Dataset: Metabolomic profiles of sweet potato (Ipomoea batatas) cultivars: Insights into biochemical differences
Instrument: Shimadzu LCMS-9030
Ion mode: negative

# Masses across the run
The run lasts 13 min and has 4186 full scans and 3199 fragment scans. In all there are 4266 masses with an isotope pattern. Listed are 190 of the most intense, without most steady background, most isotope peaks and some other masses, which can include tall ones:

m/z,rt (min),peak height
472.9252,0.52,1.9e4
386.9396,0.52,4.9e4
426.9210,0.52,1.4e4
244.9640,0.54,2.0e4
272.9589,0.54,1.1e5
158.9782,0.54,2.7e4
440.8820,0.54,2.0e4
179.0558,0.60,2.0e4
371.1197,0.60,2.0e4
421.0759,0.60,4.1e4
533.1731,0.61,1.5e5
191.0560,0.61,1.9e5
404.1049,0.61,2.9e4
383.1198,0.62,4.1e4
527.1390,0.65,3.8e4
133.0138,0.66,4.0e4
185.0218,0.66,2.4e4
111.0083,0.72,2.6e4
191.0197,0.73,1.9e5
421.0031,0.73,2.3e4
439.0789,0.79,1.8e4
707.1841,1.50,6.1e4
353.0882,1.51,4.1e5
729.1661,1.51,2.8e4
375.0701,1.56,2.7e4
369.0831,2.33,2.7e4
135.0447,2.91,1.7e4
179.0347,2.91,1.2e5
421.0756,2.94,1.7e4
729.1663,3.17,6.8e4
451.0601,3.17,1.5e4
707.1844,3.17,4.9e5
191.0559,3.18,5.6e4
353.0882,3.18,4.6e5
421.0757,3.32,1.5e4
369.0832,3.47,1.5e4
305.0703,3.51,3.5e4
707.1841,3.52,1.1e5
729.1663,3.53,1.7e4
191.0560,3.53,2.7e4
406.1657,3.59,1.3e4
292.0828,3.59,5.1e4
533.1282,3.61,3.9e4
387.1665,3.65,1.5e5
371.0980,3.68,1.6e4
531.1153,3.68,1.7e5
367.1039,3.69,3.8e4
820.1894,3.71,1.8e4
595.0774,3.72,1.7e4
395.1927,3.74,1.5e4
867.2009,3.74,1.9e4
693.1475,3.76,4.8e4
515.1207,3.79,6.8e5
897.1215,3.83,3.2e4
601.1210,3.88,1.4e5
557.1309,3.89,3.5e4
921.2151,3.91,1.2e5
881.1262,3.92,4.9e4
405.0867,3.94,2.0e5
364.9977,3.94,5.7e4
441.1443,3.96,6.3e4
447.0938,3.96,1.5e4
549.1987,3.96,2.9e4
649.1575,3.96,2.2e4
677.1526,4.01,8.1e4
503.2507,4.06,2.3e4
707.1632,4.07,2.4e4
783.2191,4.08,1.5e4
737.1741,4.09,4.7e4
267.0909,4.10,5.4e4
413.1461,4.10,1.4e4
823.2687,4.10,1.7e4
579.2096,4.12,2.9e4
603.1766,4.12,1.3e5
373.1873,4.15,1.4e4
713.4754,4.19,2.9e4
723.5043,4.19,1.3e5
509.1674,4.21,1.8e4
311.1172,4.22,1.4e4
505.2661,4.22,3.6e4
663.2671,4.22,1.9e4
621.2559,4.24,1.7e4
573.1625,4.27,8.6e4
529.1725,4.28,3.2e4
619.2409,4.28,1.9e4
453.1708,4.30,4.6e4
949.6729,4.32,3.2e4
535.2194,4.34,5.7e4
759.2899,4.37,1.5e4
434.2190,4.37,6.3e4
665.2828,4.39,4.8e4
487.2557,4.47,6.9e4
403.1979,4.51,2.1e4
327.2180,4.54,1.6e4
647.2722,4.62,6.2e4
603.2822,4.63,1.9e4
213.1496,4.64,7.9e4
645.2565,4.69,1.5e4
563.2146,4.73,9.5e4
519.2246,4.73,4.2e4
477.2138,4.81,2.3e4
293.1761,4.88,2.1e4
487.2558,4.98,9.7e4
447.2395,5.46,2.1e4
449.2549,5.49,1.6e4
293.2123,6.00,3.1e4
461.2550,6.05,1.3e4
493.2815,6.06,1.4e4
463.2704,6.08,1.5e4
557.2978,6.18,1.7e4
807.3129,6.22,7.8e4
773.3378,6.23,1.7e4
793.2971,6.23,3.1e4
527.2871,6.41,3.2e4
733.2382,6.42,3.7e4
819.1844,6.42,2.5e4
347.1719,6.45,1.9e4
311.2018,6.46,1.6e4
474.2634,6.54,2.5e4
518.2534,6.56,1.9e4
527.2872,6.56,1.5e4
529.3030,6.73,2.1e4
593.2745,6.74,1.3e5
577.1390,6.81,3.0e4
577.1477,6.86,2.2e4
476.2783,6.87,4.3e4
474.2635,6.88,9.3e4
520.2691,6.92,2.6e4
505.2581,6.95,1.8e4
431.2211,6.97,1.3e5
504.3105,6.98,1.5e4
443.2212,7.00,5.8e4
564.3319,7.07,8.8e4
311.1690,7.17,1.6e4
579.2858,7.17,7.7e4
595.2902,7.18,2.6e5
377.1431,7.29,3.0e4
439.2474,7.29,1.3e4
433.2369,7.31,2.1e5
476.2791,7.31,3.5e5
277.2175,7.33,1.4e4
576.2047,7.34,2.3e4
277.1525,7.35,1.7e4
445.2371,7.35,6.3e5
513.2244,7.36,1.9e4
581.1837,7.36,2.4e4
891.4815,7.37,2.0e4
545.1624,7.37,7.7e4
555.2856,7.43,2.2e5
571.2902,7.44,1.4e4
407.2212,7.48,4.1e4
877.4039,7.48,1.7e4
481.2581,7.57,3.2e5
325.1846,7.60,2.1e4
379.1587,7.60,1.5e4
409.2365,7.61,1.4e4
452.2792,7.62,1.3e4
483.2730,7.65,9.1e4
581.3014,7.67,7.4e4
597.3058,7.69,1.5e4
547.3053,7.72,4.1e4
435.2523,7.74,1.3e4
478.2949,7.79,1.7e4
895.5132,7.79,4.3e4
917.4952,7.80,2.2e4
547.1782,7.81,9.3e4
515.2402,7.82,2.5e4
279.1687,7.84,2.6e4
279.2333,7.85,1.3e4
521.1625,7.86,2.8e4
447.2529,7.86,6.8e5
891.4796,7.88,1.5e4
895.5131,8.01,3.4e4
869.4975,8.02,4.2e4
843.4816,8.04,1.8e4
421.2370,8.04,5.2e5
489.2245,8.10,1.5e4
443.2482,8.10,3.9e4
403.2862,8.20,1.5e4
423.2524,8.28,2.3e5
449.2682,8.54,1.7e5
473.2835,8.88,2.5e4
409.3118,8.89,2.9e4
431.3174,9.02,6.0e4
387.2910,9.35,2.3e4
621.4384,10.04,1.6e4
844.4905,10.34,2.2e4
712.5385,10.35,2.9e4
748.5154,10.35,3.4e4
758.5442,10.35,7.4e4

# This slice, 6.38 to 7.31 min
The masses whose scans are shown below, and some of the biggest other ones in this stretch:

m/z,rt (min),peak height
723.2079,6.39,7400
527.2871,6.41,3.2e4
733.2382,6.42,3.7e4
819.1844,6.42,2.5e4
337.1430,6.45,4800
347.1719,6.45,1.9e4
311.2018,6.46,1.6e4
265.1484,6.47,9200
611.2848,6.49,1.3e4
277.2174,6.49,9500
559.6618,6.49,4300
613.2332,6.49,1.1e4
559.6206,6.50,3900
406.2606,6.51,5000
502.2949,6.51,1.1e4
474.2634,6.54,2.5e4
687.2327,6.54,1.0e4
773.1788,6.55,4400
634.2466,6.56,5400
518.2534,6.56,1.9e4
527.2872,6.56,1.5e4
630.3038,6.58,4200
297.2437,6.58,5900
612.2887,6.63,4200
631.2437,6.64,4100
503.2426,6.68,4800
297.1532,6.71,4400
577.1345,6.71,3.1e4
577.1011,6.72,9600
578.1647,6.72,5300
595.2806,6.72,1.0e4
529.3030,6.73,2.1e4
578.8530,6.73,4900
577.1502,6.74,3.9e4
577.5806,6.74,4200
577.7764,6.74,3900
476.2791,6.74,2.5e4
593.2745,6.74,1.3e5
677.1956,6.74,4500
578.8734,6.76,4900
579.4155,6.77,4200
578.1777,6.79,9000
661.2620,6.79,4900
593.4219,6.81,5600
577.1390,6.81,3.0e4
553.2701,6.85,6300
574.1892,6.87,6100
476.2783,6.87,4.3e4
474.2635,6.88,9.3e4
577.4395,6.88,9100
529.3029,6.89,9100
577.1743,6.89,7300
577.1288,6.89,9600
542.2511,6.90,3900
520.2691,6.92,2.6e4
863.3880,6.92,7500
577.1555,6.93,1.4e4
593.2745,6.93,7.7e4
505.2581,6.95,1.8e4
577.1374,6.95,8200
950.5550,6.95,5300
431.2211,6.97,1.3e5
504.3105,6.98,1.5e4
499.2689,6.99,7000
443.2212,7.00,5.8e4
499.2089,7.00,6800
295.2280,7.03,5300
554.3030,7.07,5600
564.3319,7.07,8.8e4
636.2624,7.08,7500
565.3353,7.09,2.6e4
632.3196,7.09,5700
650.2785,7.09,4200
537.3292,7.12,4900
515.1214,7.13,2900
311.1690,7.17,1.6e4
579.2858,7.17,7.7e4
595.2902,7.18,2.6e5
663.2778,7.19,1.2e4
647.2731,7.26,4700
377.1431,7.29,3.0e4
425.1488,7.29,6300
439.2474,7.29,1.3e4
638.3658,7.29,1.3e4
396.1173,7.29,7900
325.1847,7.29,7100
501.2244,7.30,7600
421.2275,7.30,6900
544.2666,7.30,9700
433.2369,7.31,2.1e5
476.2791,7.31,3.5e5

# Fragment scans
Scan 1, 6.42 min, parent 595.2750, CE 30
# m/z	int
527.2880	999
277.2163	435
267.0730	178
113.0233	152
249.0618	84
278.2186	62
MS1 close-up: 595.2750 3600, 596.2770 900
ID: Ion C28H44NaO12-, likely [M-H+HCOONa]- of C27H44O10; structure open. This ion alone may not settle the call. Confidence 0.78.
Annotated peaks: m/z 527.2880 C27H43O10-; m/z 277.2163 C18H29O2-; m/z 267.0730 C9H15O9-; m/z 249.0618 C9H13O8-; m/z 113.0233 C5H5O3-

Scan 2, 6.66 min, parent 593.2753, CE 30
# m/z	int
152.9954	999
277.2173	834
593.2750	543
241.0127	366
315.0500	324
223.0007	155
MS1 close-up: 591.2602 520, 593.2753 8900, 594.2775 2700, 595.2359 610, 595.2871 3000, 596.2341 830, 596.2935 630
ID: Lipid: LPI 18:3 (C27H47O12P, [M-H]-).
Annotated peaks: m/z 593.2750 precursor; m/z 315.0500 C16H11O7-; m/z 277.2173 C18H29O2-; m/z 223.0007 C6H8O7P-; m/z 152.9954 C3H6O5P-

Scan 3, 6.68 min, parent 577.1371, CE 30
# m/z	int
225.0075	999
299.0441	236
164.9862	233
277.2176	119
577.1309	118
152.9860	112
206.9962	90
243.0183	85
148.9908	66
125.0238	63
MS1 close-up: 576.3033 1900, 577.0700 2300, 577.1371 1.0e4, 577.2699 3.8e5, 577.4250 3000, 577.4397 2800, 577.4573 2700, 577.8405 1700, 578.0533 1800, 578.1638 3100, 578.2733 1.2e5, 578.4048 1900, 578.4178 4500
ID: Ranked ion formulas (unconfirmed): C27H29O12S-, score 0.29. The spectrum may be mixed.

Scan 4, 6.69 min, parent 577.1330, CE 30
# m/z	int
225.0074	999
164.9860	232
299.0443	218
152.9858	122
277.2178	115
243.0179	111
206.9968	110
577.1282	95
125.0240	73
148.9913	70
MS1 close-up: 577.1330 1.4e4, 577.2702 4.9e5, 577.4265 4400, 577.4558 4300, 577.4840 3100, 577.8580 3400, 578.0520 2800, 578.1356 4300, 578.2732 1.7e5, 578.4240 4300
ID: Ranked ion formulas (unconfirmed): C26H29N2O9S2-, score 0.33. The spectrum may be mixed.

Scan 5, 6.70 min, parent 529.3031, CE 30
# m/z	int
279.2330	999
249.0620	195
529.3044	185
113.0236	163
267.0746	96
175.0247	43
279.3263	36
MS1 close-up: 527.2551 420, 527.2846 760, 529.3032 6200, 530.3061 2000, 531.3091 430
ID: Ion C27H45O10-, likely [M-H]- of C27H46O10; structure open. Confidence 0.95.
Annotated peaks: m/z 529.3044 precursor; m/z 279.2330 C18H31O2-; m/z 249.0620 C9H13O8-; m/z 175.0247 C6H7O6-; m/z 113.0236 C5H5O3-
Ranked candidates for C27H46O10 [M-H]-: 0.16 CCCCCC=CCC=CCCCCCCCC(=O)OCC(O)COC1OC(C(=O)O)C(O)C(O)C1O; 0.84 something else

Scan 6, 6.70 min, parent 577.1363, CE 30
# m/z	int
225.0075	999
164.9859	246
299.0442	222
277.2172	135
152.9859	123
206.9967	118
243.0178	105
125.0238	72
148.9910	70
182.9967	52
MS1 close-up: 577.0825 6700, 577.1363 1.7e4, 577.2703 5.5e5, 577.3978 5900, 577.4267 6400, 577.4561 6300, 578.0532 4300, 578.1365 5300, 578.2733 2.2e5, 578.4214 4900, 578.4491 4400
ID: Ranked ion formulas (unconfirmed): C27H29O12S-, score 0.26. The spectrum may be mixed.

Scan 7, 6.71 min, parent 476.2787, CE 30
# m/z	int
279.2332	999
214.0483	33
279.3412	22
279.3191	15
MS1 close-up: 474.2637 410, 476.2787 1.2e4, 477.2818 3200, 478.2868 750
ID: Ion C23H43NO7P-, likely [M-H]- of C23H44NO7P; structure open. Confidence 0.98. Likely class: Glycerophospholipids.
Annotated peaks: m/z 279.2332 C18H31O2-

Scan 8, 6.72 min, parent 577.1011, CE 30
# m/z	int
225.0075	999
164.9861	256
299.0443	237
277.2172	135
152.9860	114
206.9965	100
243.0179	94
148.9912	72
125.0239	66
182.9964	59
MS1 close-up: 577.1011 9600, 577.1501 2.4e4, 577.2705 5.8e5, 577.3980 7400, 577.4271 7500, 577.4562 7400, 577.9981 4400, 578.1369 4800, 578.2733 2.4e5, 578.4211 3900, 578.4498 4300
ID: Ranked ion formulas (unconfirmed): C26H25O13S-, score 0.12. The spectrum may be mixed.

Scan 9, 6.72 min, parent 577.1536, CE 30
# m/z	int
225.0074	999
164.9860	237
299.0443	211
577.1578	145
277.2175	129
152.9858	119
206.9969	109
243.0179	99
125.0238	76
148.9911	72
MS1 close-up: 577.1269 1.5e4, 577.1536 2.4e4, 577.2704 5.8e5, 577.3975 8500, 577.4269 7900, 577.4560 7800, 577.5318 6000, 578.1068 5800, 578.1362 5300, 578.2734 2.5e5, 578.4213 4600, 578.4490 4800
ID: Ranked ion formulas (unconfirmed): C31H29O9S-, score 0.49. The spectrum may be mixed.

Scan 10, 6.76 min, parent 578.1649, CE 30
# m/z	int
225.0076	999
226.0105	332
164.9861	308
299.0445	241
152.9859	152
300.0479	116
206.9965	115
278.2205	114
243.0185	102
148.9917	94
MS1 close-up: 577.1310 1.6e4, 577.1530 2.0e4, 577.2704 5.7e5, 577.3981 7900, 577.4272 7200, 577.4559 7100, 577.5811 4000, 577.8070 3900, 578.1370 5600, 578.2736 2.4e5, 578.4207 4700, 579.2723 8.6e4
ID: Ranked ion formulas (unconfirmed): C22H32N3O13S-, score 0.12. The spectrum may be mixed.

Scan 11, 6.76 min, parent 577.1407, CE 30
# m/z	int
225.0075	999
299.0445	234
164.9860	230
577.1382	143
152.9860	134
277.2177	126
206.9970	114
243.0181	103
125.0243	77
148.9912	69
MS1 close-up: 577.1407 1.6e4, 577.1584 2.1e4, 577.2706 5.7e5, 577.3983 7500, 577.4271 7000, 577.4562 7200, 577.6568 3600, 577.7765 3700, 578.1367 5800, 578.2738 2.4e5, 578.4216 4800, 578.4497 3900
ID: Ranked ion formulas (unconfirmed): C27H29O12S-, score 0.41. Fragments with one fitting formula: 125.0243 C6H5O3-. The spectrum may be mixed.

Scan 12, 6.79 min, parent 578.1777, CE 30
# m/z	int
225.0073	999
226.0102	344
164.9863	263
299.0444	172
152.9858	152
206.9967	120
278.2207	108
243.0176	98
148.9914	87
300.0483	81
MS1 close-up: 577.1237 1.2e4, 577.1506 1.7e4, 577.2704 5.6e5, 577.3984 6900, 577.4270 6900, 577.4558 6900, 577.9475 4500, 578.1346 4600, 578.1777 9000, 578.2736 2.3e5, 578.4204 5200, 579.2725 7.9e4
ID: Unknown. The spectrum may be mixed.

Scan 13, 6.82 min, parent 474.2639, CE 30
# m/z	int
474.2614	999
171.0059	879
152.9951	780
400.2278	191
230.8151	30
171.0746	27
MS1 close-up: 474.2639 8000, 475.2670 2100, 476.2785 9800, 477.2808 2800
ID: Best ion formula, uncertain: C23H41NO7P-. Confidence 0.78.
Annotated peaks: m/z 474.2614 precursor; m/z 171.0059 C3H8O6P-; m/z 152.9951 C3H6O5P-

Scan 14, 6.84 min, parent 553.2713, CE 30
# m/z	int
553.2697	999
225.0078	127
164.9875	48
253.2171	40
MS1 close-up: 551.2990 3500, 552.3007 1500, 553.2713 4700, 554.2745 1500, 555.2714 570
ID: Ion C25H45O11S-, likely [M-H]- of C25H46O11S; structure open. Confidence 0.97. Likely class: Glycerolipids.
Annotated peaks: m/z 553.2697 precursor; m/z 253.2171 C16H29O2-; m/z 225.0078 C6H9O7S-

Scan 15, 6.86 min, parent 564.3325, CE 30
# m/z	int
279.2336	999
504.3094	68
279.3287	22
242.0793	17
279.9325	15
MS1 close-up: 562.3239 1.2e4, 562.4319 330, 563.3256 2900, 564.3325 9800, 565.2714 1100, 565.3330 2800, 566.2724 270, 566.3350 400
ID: Fragments are those of a lysophosphatidylcholine. Mass fits LPC 18:2, C26H50NO7P, as [M+HCOO]-.
Annotated peaks: m/z 504.3094 C25H47NO7P-; m/z 279.2336 C18H31O2-

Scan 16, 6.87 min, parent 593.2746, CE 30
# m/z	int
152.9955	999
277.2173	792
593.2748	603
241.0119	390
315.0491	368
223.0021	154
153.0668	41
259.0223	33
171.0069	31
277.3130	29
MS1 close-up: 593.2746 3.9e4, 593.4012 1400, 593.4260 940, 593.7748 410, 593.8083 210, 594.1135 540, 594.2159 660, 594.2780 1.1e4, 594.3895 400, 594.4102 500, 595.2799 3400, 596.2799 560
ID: LPI 18:3, C27H47O12P, [M-H]-; lysophosphatidylinositol by its class-specific fragments.
Annotated peaks: m/z 593.2748 precursor; m/z 277.2173 C18H29O2-; m/z 241.0119 C6H10O8P-; m/z 152.9955 C3H6O5P-

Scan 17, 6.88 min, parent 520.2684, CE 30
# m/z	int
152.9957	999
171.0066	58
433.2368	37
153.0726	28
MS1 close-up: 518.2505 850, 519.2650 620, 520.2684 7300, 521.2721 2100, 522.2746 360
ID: Elutes with scan 13, and together they fit one molecule, C23H42NO7P, as [M-H]- there and [M+HCOO]- here. The ion is then C24H43NO9P-.
Annotated peaks: m/z 171.0066 C3H8O6P-; m/z 152.9957 C3H6O5P-

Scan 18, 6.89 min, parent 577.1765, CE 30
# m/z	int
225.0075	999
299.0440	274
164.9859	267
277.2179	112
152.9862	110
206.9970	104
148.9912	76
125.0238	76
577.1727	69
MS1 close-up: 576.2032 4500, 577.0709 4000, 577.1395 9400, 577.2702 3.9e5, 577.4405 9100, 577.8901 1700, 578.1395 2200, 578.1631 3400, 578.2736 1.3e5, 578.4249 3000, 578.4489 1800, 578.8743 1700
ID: Ranked ion formulas (unconfirmed): C28H33O11S-, score 0.74. If right, neutral C28H34O11S, [M-H]-. Under C28H33O11S-: fragment formulas: 299.0440 C9H15O9S-, 225.0075 C6H9O7S-, 206.9970 C6H7O6S-, 164.9859 C4H5O5S-, 152.9862 C3H5O5S-, 148.9912 C4H5O4S-, 125.0238 C6H5O3-. The spectrum may be mixed.

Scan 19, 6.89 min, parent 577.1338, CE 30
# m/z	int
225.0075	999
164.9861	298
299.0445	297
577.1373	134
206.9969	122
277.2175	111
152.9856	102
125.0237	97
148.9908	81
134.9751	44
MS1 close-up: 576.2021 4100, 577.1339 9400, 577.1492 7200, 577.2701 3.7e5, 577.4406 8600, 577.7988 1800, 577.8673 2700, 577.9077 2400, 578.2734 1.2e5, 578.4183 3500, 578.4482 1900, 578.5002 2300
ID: Ranked ion formulas (unconfirmed): C26H29N2O9S2-, score 0.10. The spectrum may be mixed.

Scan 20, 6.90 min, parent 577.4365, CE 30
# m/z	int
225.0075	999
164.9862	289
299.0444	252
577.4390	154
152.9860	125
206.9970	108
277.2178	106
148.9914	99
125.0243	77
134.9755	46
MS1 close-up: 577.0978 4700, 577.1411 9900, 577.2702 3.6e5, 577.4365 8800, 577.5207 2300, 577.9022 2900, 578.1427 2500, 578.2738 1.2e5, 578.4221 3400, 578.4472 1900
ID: Ranked ion formulas (unconfirmed): C30H62N2O6P-, score 0.09. Fragments with one fitting formula: 125.0243 C6H5O3-. The spectrum may be mixed.

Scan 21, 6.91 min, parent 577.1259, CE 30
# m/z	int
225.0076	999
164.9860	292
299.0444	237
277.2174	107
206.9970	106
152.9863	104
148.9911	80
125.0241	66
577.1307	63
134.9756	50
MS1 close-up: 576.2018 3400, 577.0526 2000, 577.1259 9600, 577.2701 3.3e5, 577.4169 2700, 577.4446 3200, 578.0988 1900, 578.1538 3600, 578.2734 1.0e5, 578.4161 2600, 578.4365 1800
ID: Ranked ion formulas (unconfirmed): C23H29O15S-, score 0.56. If right, neutral C23H30O15S, [M-H]-. Under C23H29O15S-: fragment formulas: 299.0444 C9H15O9S-, 225.0076 C6H9O7S-, 206.9970 C6H7O6S-, 164.9860 C4H5O5S-, 152.9863 C3H5O5S-, 148.9911 C4H5O4S-, 134.9756 C3H3O4S-, 125.0241 C6H5O3-. The spectrum may be mixed.

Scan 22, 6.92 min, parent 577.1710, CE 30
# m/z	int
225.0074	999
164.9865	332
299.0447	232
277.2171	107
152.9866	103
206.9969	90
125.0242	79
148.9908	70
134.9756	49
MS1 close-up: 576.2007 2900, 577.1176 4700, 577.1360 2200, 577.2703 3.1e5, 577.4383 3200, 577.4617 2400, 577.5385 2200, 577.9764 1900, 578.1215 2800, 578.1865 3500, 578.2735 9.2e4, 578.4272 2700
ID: Ranked ion formulas (unconfirmed): C18H35N4O13P2-, score 0.10. The spectrum may be mixed.

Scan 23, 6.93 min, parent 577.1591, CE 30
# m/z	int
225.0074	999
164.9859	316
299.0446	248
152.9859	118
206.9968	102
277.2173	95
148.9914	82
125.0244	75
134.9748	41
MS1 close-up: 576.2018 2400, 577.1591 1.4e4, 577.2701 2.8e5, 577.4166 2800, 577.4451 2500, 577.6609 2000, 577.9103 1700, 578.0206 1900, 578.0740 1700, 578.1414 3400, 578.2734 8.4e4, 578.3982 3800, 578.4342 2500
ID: Ranked ion formulas (unconfirmed): C24H33O14S-, score 0.82. Under C24H33O14S-: fragments: 299.0446 C9H15O9S-, 277.2173 C18H29O2-, 225.0074 C6H9O7S-, 206.9968 C6H7O6S-, 164.9859 C4H5O5S-, 152.9859 C3H5O5S-, 148.9914 C4H5O4S-, 134.9748 C3H3O4S-, 125.0244 C6H5O3-. The spectrum may be mixed.

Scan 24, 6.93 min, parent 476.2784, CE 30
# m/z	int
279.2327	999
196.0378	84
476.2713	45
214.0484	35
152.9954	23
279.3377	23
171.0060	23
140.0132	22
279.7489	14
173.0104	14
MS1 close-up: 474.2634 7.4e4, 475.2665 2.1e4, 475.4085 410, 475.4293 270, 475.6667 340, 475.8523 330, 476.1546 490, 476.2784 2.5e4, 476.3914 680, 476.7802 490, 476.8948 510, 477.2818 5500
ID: [M-H]- of LPE 18:2, C23H44NO7P (rule-based lipid annotation).
Annotated peaks: m/z 279.2327 C18H31O2-; m/z 196.0378 C5H11NO5P-

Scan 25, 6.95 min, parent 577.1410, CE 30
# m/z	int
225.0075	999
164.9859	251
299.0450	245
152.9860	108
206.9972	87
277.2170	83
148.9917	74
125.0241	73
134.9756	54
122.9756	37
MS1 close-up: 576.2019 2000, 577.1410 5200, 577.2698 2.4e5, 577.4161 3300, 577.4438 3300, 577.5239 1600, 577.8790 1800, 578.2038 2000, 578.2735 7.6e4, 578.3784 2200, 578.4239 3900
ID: Ranked ion formulas (unconfirmed): C27H29O12S-, score 0.35. The spectrum may be mixed.

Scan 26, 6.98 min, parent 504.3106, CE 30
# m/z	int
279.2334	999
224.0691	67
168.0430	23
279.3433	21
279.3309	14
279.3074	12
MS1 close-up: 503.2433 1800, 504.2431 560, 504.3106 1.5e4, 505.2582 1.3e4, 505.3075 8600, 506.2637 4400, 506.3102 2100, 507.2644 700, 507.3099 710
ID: Ion C25H47NO7P-, likely [M-H]- of C25H48NO7P; structure open. Confidence 0.99.
Annotated peaks: m/z 279.2334 C18H31O2-; m/z 224.0691 C7H15NO5P-
Ranked candidates for C25H48NO7P [M-H]-: 0.13 CCCCCC=CCC=CCCCCCCCC(=O)OCC(O)COP(=O)(O)OCCN(C)C (in silico); 0.13 CCCCCC=CCC=CCCCCCCCC(=O)OC(CO)COP(=O)(O)OCCN(C)C; 0.74 something else

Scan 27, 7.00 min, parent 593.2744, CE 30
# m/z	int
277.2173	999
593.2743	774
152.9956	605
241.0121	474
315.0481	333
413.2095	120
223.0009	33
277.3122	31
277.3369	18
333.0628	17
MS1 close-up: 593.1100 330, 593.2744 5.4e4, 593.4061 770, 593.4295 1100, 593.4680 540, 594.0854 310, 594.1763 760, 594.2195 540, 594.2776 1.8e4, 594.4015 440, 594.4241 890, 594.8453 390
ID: Level 3: LPI 18:3 | C27H47O12P | [M-H]-.
Annotated peaks: m/z 593.2743 precursor; m/z 413.2095 C21H34O6P-; m/z 315.0481 C9H16O10P-; m/z 277.2173 C18H29O2-; m/z 241.0121 C6H10O8P-; m/z 152.9956 C3H6O5P-

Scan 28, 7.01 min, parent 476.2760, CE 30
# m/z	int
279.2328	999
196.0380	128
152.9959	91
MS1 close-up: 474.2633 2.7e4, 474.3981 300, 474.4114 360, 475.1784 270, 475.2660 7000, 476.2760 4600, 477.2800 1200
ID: Ion C23H43NO7P-, likely [M-H]- of C23H44NO7P; structure open. Confidence 0.99. Likely class: Glycerophospholipids.
Annotated peaks: m/z 279.2328 C18H31O2-; m/z 196.0380 C5H11NO5P-; m/z 152.9959 C3H6O5P-

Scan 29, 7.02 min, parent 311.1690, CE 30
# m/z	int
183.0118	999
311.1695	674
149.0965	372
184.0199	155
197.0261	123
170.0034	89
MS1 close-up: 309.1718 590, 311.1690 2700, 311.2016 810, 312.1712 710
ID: [M-H]- of C17H28O3S; a weak lead is 4-undecylbenzenesulfonic acid, CCCCCCCCCCCc1ccc(S(=O)(=O)O)cc1 or something close to it. Confidence 0.56.
Annotated peaks: m/z 311.1695 precursor; m/z 184.0199 C8H8O3S-•; m/z 183.0118 C8H7O3S-; m/z 149.0965 C10H13O-

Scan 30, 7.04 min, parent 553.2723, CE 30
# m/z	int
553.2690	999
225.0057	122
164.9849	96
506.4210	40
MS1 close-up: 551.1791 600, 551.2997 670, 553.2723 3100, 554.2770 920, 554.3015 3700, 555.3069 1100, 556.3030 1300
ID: The ion is C25H45O11S-. This scan alone may not settle the call.

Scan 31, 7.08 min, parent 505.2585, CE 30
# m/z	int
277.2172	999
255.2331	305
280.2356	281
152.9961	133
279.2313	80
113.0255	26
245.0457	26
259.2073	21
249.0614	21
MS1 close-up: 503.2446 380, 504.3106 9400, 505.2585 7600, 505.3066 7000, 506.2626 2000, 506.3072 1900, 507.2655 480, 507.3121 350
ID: A weak lead: LPG 18:3, C24H43O9P, [M-H]-. Confidence 0.51.
Annotated peaks: m/z 279.2313 C18H31O2-; m/z 277.2172 C18H29O2-; m/z 255.2331 C16H31O2-; m/z 152.9961 C3H6O5P-

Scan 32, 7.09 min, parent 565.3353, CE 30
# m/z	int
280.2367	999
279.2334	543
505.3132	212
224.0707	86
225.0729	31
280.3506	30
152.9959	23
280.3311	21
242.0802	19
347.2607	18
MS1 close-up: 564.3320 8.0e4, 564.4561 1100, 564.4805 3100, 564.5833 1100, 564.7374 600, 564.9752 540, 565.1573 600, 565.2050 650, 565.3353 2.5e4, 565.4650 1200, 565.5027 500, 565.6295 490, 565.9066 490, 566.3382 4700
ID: The ion is C27H51NO9P-. The selected precursor is its M+1 isotope peak.

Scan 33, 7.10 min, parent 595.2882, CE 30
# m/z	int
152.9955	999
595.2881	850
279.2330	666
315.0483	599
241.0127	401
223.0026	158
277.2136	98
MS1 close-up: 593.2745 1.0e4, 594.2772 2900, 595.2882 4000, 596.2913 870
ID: [M-H]- of LPI 18:2, C27H49O12P (rule-based lipid annotation).
Annotated peaks: m/z 595.2881 precursor; m/z 315.0483 C9H16O10P-; m/z 279.2330 C18H31O2-; m/z 152.9955 C3H6O5P-

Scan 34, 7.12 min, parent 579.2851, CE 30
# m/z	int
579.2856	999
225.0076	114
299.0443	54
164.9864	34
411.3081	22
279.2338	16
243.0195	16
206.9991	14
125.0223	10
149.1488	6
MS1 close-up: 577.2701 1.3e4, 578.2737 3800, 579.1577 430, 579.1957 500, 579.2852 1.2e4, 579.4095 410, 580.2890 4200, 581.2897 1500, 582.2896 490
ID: Likely the lipid SQMG 18:2 (C27H48O11S, [M-H]-). Confidence 0.72.
Annotated peaks: m/z 579.2856 precursor; m/z 299.0443 C9H15O9S-; m/z 279.2338 C18H31O2-; m/z 225.0076 C6H9O7S-; m/z 164.9864 C4H5O5S-

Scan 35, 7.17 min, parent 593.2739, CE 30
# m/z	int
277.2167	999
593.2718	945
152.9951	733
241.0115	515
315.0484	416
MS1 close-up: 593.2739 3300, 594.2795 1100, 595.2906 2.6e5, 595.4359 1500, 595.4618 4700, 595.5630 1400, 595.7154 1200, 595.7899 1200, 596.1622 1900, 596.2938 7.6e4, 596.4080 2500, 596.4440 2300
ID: The ion is C27H46O12P-. Confidence 1.00. Likely class: Glycerophospholipids.
Annotated peaks: m/z 593.2718 precursor; m/z 315.0484 C9H16O10P-; m/z 277.2167 C18H29O2-; m/z 241.0115 C6H10O8P-; m/z 152.9951 C3H6O5P-

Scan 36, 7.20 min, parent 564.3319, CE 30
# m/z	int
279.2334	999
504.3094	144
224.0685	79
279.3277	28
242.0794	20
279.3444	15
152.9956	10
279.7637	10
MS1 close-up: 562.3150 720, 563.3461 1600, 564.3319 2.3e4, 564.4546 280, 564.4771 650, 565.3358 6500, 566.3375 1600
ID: Level 3: LPC 18:2 | C26H50NO7P | [M+HCOO]-.
Annotated peaks: m/z 504.3094 C25H47NO7P-; m/z 279.2334 C18H31O2-; m/z 224.0685 C7H15NO5P-

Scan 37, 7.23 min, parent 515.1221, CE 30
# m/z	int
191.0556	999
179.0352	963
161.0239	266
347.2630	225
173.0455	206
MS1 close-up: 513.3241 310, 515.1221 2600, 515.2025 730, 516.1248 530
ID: [M-H]- of C25H24O12: Isochlorogenic acid A, O=C(C=Cc1ccc(O)c(O)c1)OC1CC(O)(C(=O)O)CC(OC(=O)C=Cc2ccc(O)c(O)c2)C1O, or an isomer much like it. Confidence 0.90.
Annotated peaks: m/z 191.0556 C7H11O6-; m/z 179.0352 C9H7O4-; m/z 173.0455 C7H9O5-; m/z 161.0239 C9H5O3-
Ranked candidates for C25H24O12 [M-H]-: 0.15 Isochlorogenic acid A, O=C(C=Cc1ccc(O)c(O)c1)OC1CC(O)(C(=O)O)CC(OC(=O)C=Cc2ccc(O)c(O)c2)C1O; 0.15 Cynarin, O=C(C=Cc1ccc(O)c(O)c1)OC1CC(OC(=O)C=Cc2ccc(O)c(O)c2)(C(=O)O)CC(O)C1O; 0.13 3,4-di-O-caffeoylquinic acid, O=C(C=Cc1ccc(O)c(O)c1)OC1CC(O)(C(=O)O)CC(O)C1OC(=O)C=Cc1ccc(O)c(O)c1; 0.06 O=C(C=Cc1ccc(O)c(O)c1)OC1CC(OC(=O)C=Cc2ccc(O)c(O)c2)C(O)C(O)(C(=O)O)C1; 0.05 1,4-Dicaffeoylquinic acid, O=C(C=Cc1ccc(O)c(O)c1)OC1C(O)CC(OC(=O)C=Cc2ccc(O)c(O)c2)(C(=O)O)CC1O; 0.46 something else

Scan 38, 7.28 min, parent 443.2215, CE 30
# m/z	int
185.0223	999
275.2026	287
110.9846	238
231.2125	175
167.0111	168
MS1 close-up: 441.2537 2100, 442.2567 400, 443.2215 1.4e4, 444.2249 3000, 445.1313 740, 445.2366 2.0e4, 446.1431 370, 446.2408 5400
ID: Ion C22H36O7P-, likely [M-H]- of C22H37O7P; structure open. Confidence 0.97.
Annotated peaks: m/z 275.2026 C18H27O2-; m/z 231.2125 C17H27-; m/z 185.0223 C4H10O6P-; m/z 167.0111 C4H8O5P-; m/z 110.9846 CH4O4P-
Ranked candidates for C22H37O7P [M-H]-: 0.14 CCC=CCC=CCC=CCC=CCCCCC(=O)OCC(O)COP(=O)(O)OC (in silico); 0.04 CCC=CCC=CCC=CCC=CCCCCC(=O)OC(CO)COP(=O)(O)OC (in silico); 0.82 something else

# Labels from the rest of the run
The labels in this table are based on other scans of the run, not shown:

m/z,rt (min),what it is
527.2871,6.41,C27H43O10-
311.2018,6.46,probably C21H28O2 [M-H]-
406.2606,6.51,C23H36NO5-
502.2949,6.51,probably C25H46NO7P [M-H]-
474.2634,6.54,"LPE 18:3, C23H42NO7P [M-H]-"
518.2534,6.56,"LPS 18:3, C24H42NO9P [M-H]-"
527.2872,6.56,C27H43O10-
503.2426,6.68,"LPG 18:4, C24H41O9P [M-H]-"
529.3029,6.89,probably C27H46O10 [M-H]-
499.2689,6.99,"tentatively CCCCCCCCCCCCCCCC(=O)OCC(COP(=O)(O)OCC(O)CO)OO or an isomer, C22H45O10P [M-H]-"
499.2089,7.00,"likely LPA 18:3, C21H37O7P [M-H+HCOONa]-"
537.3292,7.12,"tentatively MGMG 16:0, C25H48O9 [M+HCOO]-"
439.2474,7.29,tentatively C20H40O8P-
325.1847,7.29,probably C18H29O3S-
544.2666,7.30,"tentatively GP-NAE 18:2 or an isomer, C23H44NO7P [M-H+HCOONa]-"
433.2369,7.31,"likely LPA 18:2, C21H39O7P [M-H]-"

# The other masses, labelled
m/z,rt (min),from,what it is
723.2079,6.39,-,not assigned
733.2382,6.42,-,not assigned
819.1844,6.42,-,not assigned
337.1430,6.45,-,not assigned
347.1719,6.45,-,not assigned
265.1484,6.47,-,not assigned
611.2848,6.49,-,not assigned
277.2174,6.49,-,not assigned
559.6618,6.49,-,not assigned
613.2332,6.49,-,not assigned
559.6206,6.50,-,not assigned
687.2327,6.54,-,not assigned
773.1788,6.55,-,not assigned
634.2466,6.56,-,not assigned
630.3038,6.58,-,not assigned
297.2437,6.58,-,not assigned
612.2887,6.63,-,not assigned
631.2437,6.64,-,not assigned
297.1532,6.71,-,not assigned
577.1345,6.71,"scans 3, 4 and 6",not assigned
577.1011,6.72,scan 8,not assigned
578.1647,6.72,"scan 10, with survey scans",probably an isotope peak of 577.8353
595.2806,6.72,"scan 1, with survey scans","probably an isotope peak of 593.2745, and not the ion that its scan alone suggests"
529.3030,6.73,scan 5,probably C27H46O10 [M-H]-
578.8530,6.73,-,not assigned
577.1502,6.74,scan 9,not assigned
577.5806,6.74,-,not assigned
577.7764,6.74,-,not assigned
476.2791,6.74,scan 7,probably C23H44NO7P [M-H]-
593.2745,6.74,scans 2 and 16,"LPI 18:3, C27H47O12P [M-H]-"
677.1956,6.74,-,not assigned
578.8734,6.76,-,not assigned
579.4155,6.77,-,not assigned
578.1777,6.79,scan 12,not assigned
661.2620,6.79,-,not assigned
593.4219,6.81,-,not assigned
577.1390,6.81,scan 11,not assigned
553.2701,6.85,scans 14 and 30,probably C25H46O11S [M-H]-
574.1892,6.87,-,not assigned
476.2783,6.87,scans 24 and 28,"LPE 18:2, C23H44NO7P [M-H]-"
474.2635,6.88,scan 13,"tentatively C23H41NO7P-, which with 520.2691 and 542.2511 fits [M-H]- of C23H42NO7P"
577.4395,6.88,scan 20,not assigned
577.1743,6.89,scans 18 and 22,not assigned
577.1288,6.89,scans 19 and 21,not assigned
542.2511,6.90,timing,probably [M-H+HCOONa]- of the molecule that gives 474.2635 (tentatively C23H42NO7P)
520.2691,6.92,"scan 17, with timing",probably [M+HCOO]- of the molecule that gives 474.2635 (tentatively C23H42NO7P)
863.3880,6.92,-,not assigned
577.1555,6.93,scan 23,not assigned
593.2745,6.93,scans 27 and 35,"LPI 18:3, C27H47O12P [M-H]-"
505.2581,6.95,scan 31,"tentatively LPG 18:3, C24H43O9P [M-H]-"
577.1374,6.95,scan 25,not assigned
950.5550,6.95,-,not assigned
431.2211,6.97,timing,probably [M-H]- of the molecule that gives 499.2089 (likely LPA 18:3)
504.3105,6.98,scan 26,probably C25H48NO7P [M-H]-
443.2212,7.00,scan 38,probably C22H37O7P [M-H]-
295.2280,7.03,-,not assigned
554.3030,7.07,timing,probably [M+Cl]- of the molecule that gives 564.3319 (LPC 18:2)
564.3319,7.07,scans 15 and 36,"LPC 18:2, C26H50NO7P [M+HCOO]-"
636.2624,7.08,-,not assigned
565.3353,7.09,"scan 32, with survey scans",probably an isotope peak of 564.3319
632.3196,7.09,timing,probably [M+HCOO+HCOONa]- of the molecule that gives 564.3319 (LPC 18:2)
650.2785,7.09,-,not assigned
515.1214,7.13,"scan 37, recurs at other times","Isochlorogenic acid A or an isomer, C25H24O12 [M-H]- (perhaps background, or a peak's tail)"
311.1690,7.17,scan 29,"tentatively 4-undecylbenzenesulfonic acid or an isomer, C17H28O3S [M-H]-, usually a lab contaminant"
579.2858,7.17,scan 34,"likely SQMG 18:2, C27H48O11S [M-H]-"
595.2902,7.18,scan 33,"LPI 18:2, C27H49O12P [M-H]-"
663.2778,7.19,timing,probably [M-H+HCOONa]- of the molecule that gives 595.2902 (LPI 18:2)
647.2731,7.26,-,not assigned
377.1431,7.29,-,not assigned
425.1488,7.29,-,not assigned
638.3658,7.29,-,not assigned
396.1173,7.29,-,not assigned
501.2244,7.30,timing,probably [M-H+HCOONa]- of the molecule that gives 433.2369 (likely LPA 18:2)
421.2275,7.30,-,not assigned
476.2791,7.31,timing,probably [M-H]- of the molecule that gives 544.2666 (tentatively GP-NAE 18:2 or an isomer)

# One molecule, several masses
- At 6.88 min, 3 masses probably come from one molecule, C23H42NO7P: 474.2635 [M-H]-, 520.2691 [M+HCOO]- and 542.2511 [M-H+HCOONa]-.
- At 7.00 min, 2 masses probably come from one molecule, likely LPA 18:3 (C21H37O7P): 499.2089 [M-H+HCOONa]- and 431.2211 [M-H]-.
- At 7.07 min, 3 masses probably come from one molecule, LPC 18:2 (C26H50NO7P): 564.3319 [M+HCOO]-, 554.3030 [M+Cl]- and 632.3196 [M+HCOO+HCOONa]-.
- At 7.18 min, 2 masses probably come from one molecule, LPI 18:2 (C27H49O12P): 595.2902 [M-H]- and 663.2778 [M-H+HCOONa]-.
- At 7.30 min, 2 masses probably come from one molecule, tentatively GP-NAE 18:2 or an isomer (C23H44NO7P): 544.2666 [M-H+HCOONa]- and 476.2791 [M-H]-.
- At 7.31 min, 2 masses probably come from one molecule, likely LPA 18:2 (C21H39O7P): 433.2369 [M-H]- and 501.2244 [M-H+HCOONa]-.